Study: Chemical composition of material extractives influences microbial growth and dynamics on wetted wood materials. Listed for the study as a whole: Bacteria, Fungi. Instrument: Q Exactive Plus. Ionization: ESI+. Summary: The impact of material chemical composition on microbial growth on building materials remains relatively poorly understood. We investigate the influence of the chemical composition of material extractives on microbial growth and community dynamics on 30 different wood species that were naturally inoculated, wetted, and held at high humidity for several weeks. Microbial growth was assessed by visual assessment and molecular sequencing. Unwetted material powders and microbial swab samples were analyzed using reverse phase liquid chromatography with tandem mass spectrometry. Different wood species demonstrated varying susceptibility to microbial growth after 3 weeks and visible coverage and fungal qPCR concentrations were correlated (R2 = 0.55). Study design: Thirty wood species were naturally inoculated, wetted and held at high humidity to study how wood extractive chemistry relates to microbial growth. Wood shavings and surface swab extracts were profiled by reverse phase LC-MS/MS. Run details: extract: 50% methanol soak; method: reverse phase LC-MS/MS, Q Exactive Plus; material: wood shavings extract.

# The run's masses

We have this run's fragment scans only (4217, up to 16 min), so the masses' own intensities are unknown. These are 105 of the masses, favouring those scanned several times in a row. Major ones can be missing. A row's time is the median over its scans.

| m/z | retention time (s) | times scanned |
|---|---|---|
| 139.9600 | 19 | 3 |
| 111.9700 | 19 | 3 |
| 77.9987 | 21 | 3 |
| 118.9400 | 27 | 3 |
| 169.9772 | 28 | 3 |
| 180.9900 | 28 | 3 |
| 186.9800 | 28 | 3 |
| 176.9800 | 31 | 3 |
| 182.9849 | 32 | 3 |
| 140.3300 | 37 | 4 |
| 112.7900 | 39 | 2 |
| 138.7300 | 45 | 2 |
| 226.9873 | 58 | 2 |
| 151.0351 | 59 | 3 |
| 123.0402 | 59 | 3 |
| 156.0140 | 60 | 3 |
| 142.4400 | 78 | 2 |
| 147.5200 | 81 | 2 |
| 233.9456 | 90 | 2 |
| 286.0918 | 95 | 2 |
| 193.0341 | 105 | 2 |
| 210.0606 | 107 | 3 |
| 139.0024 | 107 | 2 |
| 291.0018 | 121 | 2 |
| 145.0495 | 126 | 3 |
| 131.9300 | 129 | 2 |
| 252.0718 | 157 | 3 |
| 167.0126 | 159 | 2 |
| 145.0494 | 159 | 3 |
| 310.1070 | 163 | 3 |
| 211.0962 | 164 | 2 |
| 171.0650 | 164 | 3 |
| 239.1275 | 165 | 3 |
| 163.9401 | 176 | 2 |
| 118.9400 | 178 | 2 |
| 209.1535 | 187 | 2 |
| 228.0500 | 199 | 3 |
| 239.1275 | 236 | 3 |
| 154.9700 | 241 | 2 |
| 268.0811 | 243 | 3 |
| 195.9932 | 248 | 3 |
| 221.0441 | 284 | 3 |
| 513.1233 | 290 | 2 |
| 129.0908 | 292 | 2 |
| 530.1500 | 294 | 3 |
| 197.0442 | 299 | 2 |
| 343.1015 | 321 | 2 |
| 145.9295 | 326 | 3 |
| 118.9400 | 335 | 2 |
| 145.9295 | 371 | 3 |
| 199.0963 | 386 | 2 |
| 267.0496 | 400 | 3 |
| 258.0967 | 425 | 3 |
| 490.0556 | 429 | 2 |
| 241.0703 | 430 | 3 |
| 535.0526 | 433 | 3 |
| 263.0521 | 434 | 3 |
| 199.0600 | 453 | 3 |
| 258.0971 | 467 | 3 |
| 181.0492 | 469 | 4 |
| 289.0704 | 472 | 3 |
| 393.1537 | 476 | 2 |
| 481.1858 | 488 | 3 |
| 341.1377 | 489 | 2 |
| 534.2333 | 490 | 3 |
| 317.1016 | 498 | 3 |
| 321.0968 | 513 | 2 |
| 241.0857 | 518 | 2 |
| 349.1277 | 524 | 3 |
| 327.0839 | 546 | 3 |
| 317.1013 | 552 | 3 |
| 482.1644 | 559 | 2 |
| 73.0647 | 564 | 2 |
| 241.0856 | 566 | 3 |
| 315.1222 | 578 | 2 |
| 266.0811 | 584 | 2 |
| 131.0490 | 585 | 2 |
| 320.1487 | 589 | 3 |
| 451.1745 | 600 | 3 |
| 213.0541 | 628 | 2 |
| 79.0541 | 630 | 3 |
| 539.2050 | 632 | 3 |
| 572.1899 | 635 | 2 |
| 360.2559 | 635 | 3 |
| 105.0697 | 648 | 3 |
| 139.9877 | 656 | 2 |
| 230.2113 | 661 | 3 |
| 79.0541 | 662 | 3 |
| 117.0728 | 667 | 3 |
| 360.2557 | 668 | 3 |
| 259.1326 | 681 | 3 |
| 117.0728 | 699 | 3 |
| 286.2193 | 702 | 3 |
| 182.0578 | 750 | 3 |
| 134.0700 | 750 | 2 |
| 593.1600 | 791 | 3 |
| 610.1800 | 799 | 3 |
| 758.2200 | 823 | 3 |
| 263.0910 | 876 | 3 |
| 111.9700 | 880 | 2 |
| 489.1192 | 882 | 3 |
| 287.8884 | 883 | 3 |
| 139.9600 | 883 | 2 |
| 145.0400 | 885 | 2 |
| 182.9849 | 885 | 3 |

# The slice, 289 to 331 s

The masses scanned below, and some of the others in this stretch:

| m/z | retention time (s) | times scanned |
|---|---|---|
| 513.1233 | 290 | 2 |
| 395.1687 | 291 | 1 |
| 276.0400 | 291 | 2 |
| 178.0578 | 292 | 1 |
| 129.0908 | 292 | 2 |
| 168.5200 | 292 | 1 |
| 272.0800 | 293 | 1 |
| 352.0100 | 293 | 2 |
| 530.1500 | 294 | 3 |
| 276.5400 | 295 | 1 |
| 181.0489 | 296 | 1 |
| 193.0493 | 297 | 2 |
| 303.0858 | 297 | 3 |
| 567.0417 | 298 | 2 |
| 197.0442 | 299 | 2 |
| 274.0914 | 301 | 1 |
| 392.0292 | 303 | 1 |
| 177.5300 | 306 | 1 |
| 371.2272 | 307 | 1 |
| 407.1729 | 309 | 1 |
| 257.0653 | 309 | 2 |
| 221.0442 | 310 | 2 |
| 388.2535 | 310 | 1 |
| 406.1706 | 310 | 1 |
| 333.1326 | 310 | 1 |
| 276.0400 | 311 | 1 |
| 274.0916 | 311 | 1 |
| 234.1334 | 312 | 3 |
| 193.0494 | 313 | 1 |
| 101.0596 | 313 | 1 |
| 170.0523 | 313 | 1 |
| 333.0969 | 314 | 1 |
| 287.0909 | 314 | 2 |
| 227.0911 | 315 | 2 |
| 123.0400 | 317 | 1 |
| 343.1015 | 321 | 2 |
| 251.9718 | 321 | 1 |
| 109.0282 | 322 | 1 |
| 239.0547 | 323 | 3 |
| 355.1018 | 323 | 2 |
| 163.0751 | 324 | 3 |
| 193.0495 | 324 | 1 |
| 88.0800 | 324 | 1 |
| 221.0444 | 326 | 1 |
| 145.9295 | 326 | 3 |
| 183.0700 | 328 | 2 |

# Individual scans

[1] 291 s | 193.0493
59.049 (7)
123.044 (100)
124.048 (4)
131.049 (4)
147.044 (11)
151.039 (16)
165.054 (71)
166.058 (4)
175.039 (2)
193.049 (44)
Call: Ion formula C10H9O4+; adduct and structure open.
Peak assignments:
m/z 193.049 precursor
m/z 165.054 C9H9O3+
m/z 151.039 C8H7O3+
m/z 147.044 C9H7O2+
m/z 123.044 C7H7O2+

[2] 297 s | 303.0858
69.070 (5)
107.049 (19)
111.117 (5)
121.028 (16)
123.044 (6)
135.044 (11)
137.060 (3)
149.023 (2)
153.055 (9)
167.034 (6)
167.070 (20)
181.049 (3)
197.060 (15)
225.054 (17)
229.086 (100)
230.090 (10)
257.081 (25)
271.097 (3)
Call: Likely formula C16H14O6 ([M+H]+, ion C16H15O6+).
Peak assignments:
m/z 257.081 C15H13O4+
m/z 229.086 C14H13O3+
m/z 225.054 C14H9O3+
m/z 197.060 C13H9O2+
m/z 167.070 C9H11O3+
m/z 167.034 C8H7O4+
m/z 153.055 C8H9O3+
m/z 135.044 C8H7O2+
m/z 123.044 C7H7O2+
m/z 121.028 C7H5O2+
m/z 107.049 C7H7O+
m/z 69.070 C5H9+

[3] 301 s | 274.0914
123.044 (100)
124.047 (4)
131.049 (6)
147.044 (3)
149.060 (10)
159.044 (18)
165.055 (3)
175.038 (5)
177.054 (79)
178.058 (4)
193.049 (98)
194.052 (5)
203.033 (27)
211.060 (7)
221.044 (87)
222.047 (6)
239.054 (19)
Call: Likely formula C11H12O7 ([M+NH4]+, ion C11H16NO7+).
Chance of each structure for C11H12O7 [M+NH4]+:
2-[(3,4-dihydroxyphenyl)methyl]-2-hydroxybutanedioic acid, O=C(O)CC(O)(Cc1ccc(O)c(O)c1)C(=O)O (23%)
not listed (77%)
Peak assignments:
m/z 239.054 C11H11O6+
m/z 221.044 C11H9O5+
m/z 211.060 C10H11O5+
m/z 203.033 C11H7O4+
m/z 193.049 C10H9O4+
m/z 177.054 C10H9O3+
m/z 175.038 C10H7O3+
m/z 159.044 C10H7O2+
m/z 149.060 C9H9O2+
m/z 131.049 C9H7O+
m/z 123.044 C7H7O2+

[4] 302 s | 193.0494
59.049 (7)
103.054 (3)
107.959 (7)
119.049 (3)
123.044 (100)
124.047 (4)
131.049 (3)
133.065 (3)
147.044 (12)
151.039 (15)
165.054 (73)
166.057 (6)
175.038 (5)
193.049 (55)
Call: Ion formula C10H9O4+; adduct and structure open.
Peak assignments:
m/z 193.049 precursor
m/z 175.038 C10H7O3+
m/z 165.054 C9H9O3+
m/z 151.039 C8H7O3+
m/z 147.044 C9H7O2+
m/z 123.044 C7H7O2+

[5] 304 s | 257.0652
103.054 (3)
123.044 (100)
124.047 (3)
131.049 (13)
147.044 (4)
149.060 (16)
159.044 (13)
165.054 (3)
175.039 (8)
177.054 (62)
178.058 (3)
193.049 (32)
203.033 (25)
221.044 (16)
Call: Likely formula C11H12O7 ([M+H]+, ion C11H13O7+).
Chance of each structure for C11H12O7 [M+H]+:
2-[(3,4-dihydroxyphenyl)methyl]-2-hydroxybutanedioic acid, O=C(O)CC(O)(Cc1ccc(O)c(O)c1)C(=O)O (23%)
Piscidic Acid, O=C(O)C(O)C(O)(Cc1ccc(O)cc1)C(=O)O (8%)
not listed (69%)
Peak assignments:
m/z 221.044 C11H9O5+
m/z 203.033 C11H7O4+
m/z 193.049 C10H9O4+
m/z 177.054 C10H9O3+
m/z 175.039 C10H7O3+
m/z 159.044 C10H7O2+
m/z 149.060 C9H9O2+
m/z 147.044 C9H7O2+
m/z 131.049 C9H7O+
m/z 123.044 C7H7O2+

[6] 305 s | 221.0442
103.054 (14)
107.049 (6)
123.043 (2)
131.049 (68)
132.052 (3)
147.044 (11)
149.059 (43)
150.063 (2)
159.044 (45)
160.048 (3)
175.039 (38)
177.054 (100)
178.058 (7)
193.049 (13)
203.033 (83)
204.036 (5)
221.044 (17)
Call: Ion formula C11H9O5+; adduct and structure open.
Chance of each structure for C11H8O5 [M+H]+:
3,5,7-trihydroxynaphthalene-1-carboxylic acid, O=C(O)c1cc(O)cc2c(O)cc(O)cc12 (6%)
7-Hydroxycoumarin-4-acetic acid, O=C(O)Cc1cc(=O)oc2cc(O)ccc12 (6%)
not listed (88%)
Peak assignments:
m/z 221.044 precursor
m/z 203.033 C11H7O4+
m/z 193.049 C10H9O4+
m/z 177.054 C10H9O3+
m/z 175.039 C10H7O3+
m/z 159.044 C10H7O2+
m/z 149.059 C9H9O2+
m/z 147.044 C9H7O2+
m/z 131.049 C9H7O+
m/z 107.049 C7H7O+
m/z 103.054 C8H7+

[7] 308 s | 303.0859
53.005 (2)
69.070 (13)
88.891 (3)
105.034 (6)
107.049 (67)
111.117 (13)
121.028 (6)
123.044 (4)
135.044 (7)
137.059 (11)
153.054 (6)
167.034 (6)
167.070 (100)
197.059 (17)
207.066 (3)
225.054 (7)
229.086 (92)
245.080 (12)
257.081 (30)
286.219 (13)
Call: Likely formula C16H14O6 ([M+H]+, ion C16H15O6+).
Peak assignments:
m/z 257.081 C15H13O4+
m/z 245.080 C14H13O4+
m/z 229.086 C14H13O3+
m/z 225.054 C14H9O3+
m/z 197.059 C13H9O2+
m/z 167.070 C9H11O3+
m/z 167.034 C8H7O4+
m/z 153.054 C8H9O3+
m/z 137.059 C8H9O2+
m/z 135.044 C8H7O2+
m/z 121.028 C7H5O2+
m/z 107.049 C7H7O+
m/z 105.034 C7H5O+
m/z 69.070 C5H9+

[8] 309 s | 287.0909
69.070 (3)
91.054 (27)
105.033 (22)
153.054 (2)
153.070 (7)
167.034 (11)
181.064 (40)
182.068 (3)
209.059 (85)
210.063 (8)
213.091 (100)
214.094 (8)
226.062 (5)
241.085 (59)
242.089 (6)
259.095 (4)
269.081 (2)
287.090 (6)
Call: Tentatively 7-Hydroxy-6-methoxydihydroflavonol, COc1cc2c(cc1O)OC(c1ccccc1)C(O)C2=O or a related isomer (C16H14O5, [M+H]+).
Peak assignments:
m/z 287.090 precursor
m/z 241.085 C15H13O3+
m/z 213.091 C14H13O2+
m/z 209.059 C14H9O2+
m/z 181.064 C13H9O+
m/z 167.034 C8H7O4+
m/z 153.070 C12H9+
m/z 105.033 C7H5O+
m/z 91.054 C7H7+

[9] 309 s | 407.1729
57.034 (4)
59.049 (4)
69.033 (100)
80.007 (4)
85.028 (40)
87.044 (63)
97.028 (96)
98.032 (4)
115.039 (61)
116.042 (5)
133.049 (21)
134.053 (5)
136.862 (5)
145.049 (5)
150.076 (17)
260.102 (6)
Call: Likely formula C17H24O10 ([M+NH4]+, ion C17H28NO10+). What was isolated is the M+1 isotope of that ion.

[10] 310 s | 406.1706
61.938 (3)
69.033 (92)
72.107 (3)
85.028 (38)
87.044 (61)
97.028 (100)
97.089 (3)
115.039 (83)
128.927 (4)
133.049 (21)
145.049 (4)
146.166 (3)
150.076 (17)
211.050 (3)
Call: Tentatively OCC1(O)COC(OCC2OC(Oc3ccccc3)C(O)C(O)C2O)C1O or a related isomer (C17H24O10, [M+NH4]+).
Chance of each structure for C17H24O10 [M+NH4]+:
OCC1(O)COC(OCC2OC(Oc3ccccc3)C(O)C(O)C2O)C1O (15%)
OCC1OC(Oc2ccccc2)C(OC2OCC(O)(CO)C2O)C(O)C1O (in silico) (4%)
not listed (81%)
Peak assignments:
m/z 150.076 C5H12NO4+
m/z 133.049 C5H9O4+
m/z 115.039 C5H7O3+
m/z 97.028 C5H5O2+
m/z 87.044 C4H7O2+
m/z 85.028 C4H5O2+
m/z 69.033 C4H5O+

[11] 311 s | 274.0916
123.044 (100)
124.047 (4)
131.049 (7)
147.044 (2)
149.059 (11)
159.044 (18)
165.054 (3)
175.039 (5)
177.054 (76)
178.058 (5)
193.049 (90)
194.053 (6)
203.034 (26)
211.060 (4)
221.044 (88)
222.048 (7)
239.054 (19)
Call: Likely formula C11H12O7 ([M+NH4]+, ion C11H16NO7+).
Chance of each structure for C11H12O7 [M+NH4]+:
2-[(3,4-dihydroxyphenyl)methyl]-2-hydroxybutanedioic acid, O=C(O)CC(O)(Cc1ccc(O)c(O)c1)C(=O)O (23%)
not listed (77%)
Peak assignments:
m/z 239.054 C11H11O6+
m/z 221.044 C11H9O5+
m/z 211.060 C10H11O5+
m/z 203.034 C11H7O4+
m/z 193.049 C10H9O4+
m/z 177.054 C10H9O3+
m/z 175.039 C10H7O3+
m/z 159.044 C10H7O2+
m/z 149.059 C9H9O2+
m/z 131.049 C9H7O+
m/z 123.044 C7H7O2+

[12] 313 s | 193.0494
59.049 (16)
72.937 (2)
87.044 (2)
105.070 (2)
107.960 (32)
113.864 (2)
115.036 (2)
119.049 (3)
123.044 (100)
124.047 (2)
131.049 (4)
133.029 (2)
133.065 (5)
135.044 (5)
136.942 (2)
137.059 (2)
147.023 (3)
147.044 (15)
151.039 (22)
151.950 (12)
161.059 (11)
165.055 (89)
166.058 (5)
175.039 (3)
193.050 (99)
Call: Ion formula C10H9O4+; adduct and structure open.
Peak assignments:
m/z 193.050 precursor
m/z 165.055 C9H9O3+
m/z 151.039 C8H7O3+
m/z 147.044 C9H7O2+
m/z 135.044 C8H7O2+
m/z 131.049 C9H7O+
m/z 123.044 C7H7O2+

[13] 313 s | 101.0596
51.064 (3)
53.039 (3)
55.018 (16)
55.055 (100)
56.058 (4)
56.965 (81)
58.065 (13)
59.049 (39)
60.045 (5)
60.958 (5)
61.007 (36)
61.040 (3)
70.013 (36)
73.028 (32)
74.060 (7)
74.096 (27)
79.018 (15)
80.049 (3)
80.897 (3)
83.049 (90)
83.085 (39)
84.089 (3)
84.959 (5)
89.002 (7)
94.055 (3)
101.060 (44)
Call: Likely formula C5H8O2 ([M+H]+, ion C5H9O2+).
Chance of each structure for C5H8O2 [M+H]+:
Acetylacetone, CC(=O)CC(C)=O (25%)
4-Oxopentanal, CC(=O)CCC=O (11%)
Glutaraldehyde, O=CCCCC=O (7%)
5-valerolactone, O=C1CCCCO1 (6%)
not listed (51%)
Peak assignments:
m/z 101.060 precursor
m/z 83.049 C5H7O+
m/z 73.028 C3H5O2+
m/z 59.049 C3H7O+
m/z 55.055 C4H7+
m/z 55.018 C3H3O+

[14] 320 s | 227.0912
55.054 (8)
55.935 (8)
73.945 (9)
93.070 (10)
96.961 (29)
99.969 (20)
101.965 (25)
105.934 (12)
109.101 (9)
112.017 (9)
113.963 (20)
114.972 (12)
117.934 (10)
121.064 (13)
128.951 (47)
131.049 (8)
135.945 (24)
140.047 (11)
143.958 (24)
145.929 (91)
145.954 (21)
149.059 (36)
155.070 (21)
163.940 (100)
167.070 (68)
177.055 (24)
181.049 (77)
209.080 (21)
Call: Likely formula C11H14O5 ([M+H]+, ion C11H15O5+). Much of the strong signal is not assigned to this ion.

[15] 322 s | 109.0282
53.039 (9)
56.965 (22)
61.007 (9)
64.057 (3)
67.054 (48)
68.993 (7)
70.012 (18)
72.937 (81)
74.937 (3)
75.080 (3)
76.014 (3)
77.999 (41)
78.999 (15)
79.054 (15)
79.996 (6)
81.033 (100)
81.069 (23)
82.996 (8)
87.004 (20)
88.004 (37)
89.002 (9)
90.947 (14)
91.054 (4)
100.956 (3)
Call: Tentative composition C6H5O2+. Possibly formed in the source. Much of the strong signal is not assigned to this ion.

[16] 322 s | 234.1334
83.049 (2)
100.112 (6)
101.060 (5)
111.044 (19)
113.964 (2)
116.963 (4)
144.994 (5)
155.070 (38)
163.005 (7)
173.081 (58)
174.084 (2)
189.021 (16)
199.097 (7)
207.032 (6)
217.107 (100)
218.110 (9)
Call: [M+NH4]+ of C10H16O5, probably Lactone G (AA-DEG), O=C1CCCCC(=O)OCCOCCO1.
Chance of each structure for C10H16O5 [M+NH4]+:
Lactone G (AA-DEG), O=C1CCCCC(=O)OCCOCCO1 (83%)
not listed (17%)
Peak assignments:
m/z 217.107 C10H17O5+
m/z 199.097 C10H15O4+
m/z 173.081 C8H13O4+
m/z 155.070 C8H11O3+
m/z 111.044 C6H7O2+
m/z 101.060 C5H9O2+

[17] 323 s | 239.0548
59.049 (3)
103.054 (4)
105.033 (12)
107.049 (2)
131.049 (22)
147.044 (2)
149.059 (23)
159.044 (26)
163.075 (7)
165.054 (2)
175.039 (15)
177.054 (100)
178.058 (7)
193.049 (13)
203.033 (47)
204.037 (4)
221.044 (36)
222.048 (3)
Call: Likely formula C11H10O6 ([M+H]+, ion C11H11O6+).
Peak assignments:
m/z 221.044 C11H9O5+
m/z 203.033 C11H7O4+
m/z 193.049 C10H9O4+
m/z 177.054 C10H9O3+
m/z 175.039 C10H7O3+
m/z 159.044 C10H7O2+
m/z 149.059 C9H9O2+
m/z 131.049 C9H7O+
m/z 105.033 C7H5O+

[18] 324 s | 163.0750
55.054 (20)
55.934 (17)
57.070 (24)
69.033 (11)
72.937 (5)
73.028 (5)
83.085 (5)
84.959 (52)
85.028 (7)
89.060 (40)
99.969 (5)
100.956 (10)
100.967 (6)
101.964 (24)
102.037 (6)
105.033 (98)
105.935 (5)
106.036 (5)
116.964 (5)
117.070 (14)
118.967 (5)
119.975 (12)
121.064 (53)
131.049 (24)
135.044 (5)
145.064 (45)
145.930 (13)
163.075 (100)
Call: Likely formula C10H10O2 ([M+H]+, ion C10H11O2+).
Chance of each structure for C10H10O2 [M+H]+:
Benzoylacetone, CC(=O)CC(=O)c1ccccc1 (34%)
not listed (66%)
Peak assignments:
m/z 163.075 precursor
m/z 145.064 C10H9O+
m/z 135.044 C8H7O2+
m/z 131.049 C9H7O+
m/z 121.064 C8H9O+
m/z 117.070 C9H9+
m/z 105.033 C7H5O+
m/z 85.028 C4H5O2+
m/z 73.028 C3H5O2+
m/z 69.033 C4H5O+
m/z 55.054 C4H7+

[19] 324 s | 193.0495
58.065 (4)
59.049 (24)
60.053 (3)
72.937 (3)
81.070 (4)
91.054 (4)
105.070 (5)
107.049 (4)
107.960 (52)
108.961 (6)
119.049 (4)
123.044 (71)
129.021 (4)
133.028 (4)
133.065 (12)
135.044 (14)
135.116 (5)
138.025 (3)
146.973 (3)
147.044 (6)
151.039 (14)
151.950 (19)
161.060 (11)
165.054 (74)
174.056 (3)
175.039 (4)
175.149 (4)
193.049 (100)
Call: Ion formula C10H9O4+; adduct and structure open.
Peak assignments:
m/z 193.049 precursor
m/z 175.039 C10H7O3+
m/z 165.054 C9H9O3+
m/z 151.039 C8H7O3+
m/z 147.044 C9H7O2+
m/z 135.044 C8H7O2+
m/z 133.028 C8H5O2+
m/z 123.044 C7H7O2+
m/z 119.049 C8H7O+
m/z 107.049 C7H7O+
m/z 105.070 C8H9+
m/z 91.054 C7H7+

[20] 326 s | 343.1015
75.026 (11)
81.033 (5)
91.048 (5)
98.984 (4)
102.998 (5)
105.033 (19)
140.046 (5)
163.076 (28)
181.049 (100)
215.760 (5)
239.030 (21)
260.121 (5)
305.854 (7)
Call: Tentative composition C15H19O9+.
Chance of each structure for C15H20O10 [M+H-H2O]+:
COc1cc(C(=O)OCC2OC(O)C(O)C(O)C2O)cc(OC)c1O (40%)
not listed (60%)
Peak assignments:
m/z 181.049 C9H9O4+
m/z 163.076 C10H11O2+
m/z 105.033 C7H5O+
m/z 81.033 C5H5O+

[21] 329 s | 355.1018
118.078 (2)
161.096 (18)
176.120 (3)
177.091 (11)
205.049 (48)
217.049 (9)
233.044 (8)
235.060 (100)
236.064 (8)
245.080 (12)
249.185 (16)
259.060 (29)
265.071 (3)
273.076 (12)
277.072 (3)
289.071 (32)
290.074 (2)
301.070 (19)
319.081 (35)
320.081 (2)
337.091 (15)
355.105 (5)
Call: Likely formula C16H18O9 ([M+H]+, ion C16H19O9+).
Chance of each structure for C16H18O9 [M+H]+:
Biflorin, Cc1cc(=O)c2c(O)c(C3OC(CO)C(O)C(O)C3O)c(O)cc2o1 (34%)
Isobiflorin, Cc1cc(=O)c2c(O)cc(O)c(C3OC(CO)C(O)C(O)C3O)c2o1 (8%)
not listed (58%)
Peak assignments:
m/z 355.105 precursor
m/z 337.091 C16H17O8+
m/z 319.081 C16H15O7+
m/z 301.070 C16H13O6+
m/z 289.071 C15H13O6+
m/z 273.076 C15H13O5+
m/z 259.060 C14H11O5+
m/z 245.080 C14H13O4+
m/z 235.060 C12H11O5+
m/z 233.044 C12H9O5+
m/z 217.049 C12H9O4+
m/z 205.049 C11H9O4+
m/z 177.091 C11H13O2+
m/z 161.096 C11H13O+

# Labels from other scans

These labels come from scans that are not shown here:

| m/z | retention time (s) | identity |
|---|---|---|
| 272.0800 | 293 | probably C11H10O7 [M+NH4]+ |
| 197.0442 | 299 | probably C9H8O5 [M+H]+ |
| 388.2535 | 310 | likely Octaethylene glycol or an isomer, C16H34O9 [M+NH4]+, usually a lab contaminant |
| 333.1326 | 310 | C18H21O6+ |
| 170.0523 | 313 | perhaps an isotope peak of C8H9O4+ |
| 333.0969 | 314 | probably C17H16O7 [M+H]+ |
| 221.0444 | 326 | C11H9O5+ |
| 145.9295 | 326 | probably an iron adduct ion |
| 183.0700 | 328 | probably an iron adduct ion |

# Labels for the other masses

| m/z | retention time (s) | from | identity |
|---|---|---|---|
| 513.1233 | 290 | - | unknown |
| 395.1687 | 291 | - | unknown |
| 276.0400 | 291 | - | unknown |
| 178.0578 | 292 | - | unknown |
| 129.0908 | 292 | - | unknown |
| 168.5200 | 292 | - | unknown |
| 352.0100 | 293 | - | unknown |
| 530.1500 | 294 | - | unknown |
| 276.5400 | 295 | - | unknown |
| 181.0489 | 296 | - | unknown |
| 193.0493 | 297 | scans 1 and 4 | C10H9O4+ |
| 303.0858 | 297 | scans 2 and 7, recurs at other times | probably C16H14O6 [M+H]+ (perhaps background, or a peak's tail) |
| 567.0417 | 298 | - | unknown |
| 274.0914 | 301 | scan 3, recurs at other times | probably C11H12O7 [M+NH4]+ (perhaps background, or a peak's tail) |
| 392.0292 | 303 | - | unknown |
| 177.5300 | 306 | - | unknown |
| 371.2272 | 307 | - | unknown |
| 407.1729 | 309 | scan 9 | perhaps an isotope peak of C17H28NO10+ |
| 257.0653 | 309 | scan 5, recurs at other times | probably C11H12O7 [M+H]+ (perhaps background, or a peak's tail) |
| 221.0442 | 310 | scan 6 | C11H9O5+ |
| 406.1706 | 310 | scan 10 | tentatively OCC1(O)COC(OCC2OC(Oc3ccccc3)C(O)C(O)C2O)C1O or an isomer, C17H24O10 [M+NH4]+ |
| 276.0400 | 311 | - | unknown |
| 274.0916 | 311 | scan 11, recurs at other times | probably C11H12O7 [M+NH4]+ (perhaps background, or a peak's tail) |
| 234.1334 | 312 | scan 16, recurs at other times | likely Lactone G (AA-DEG), C10H16O5 [M+NH4]+, usually a lab contaminant (perhaps background, or a peak's tail) |
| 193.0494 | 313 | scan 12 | C10H9O4+ |
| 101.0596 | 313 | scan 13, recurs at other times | probably C5H8O2 [M+H]+ (perhaps background, or a peak's tail) |
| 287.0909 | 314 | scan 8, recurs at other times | tentatively 7-Hydroxy-6-methoxydihydroflavonol or an isomer, C16H14O5 [M+H]+ (perhaps background, or a peak's tail) |
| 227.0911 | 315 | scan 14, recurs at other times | probably C11H14O5 [M+H]+ (the spectrum may be mixed) (perhaps background, or a peak's tail) |
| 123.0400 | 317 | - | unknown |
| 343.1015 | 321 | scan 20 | tentatively C15H19O9+ |
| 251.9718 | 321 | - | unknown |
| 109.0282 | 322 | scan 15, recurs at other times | tentatively C6H5O2+ (the spectrum may be mixed) (perhaps background, or a peak's tail) |
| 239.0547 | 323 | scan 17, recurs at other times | probably C11H10O6 [M+H]+ (perhaps background, or a peak's tail) |
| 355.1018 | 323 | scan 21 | probably C16H18O9 [M+H]+ |
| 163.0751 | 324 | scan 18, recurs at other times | probably C10H10O2 [M+H]+ (perhaps background, or a peak's tail) |
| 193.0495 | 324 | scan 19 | C10H9O4+ |
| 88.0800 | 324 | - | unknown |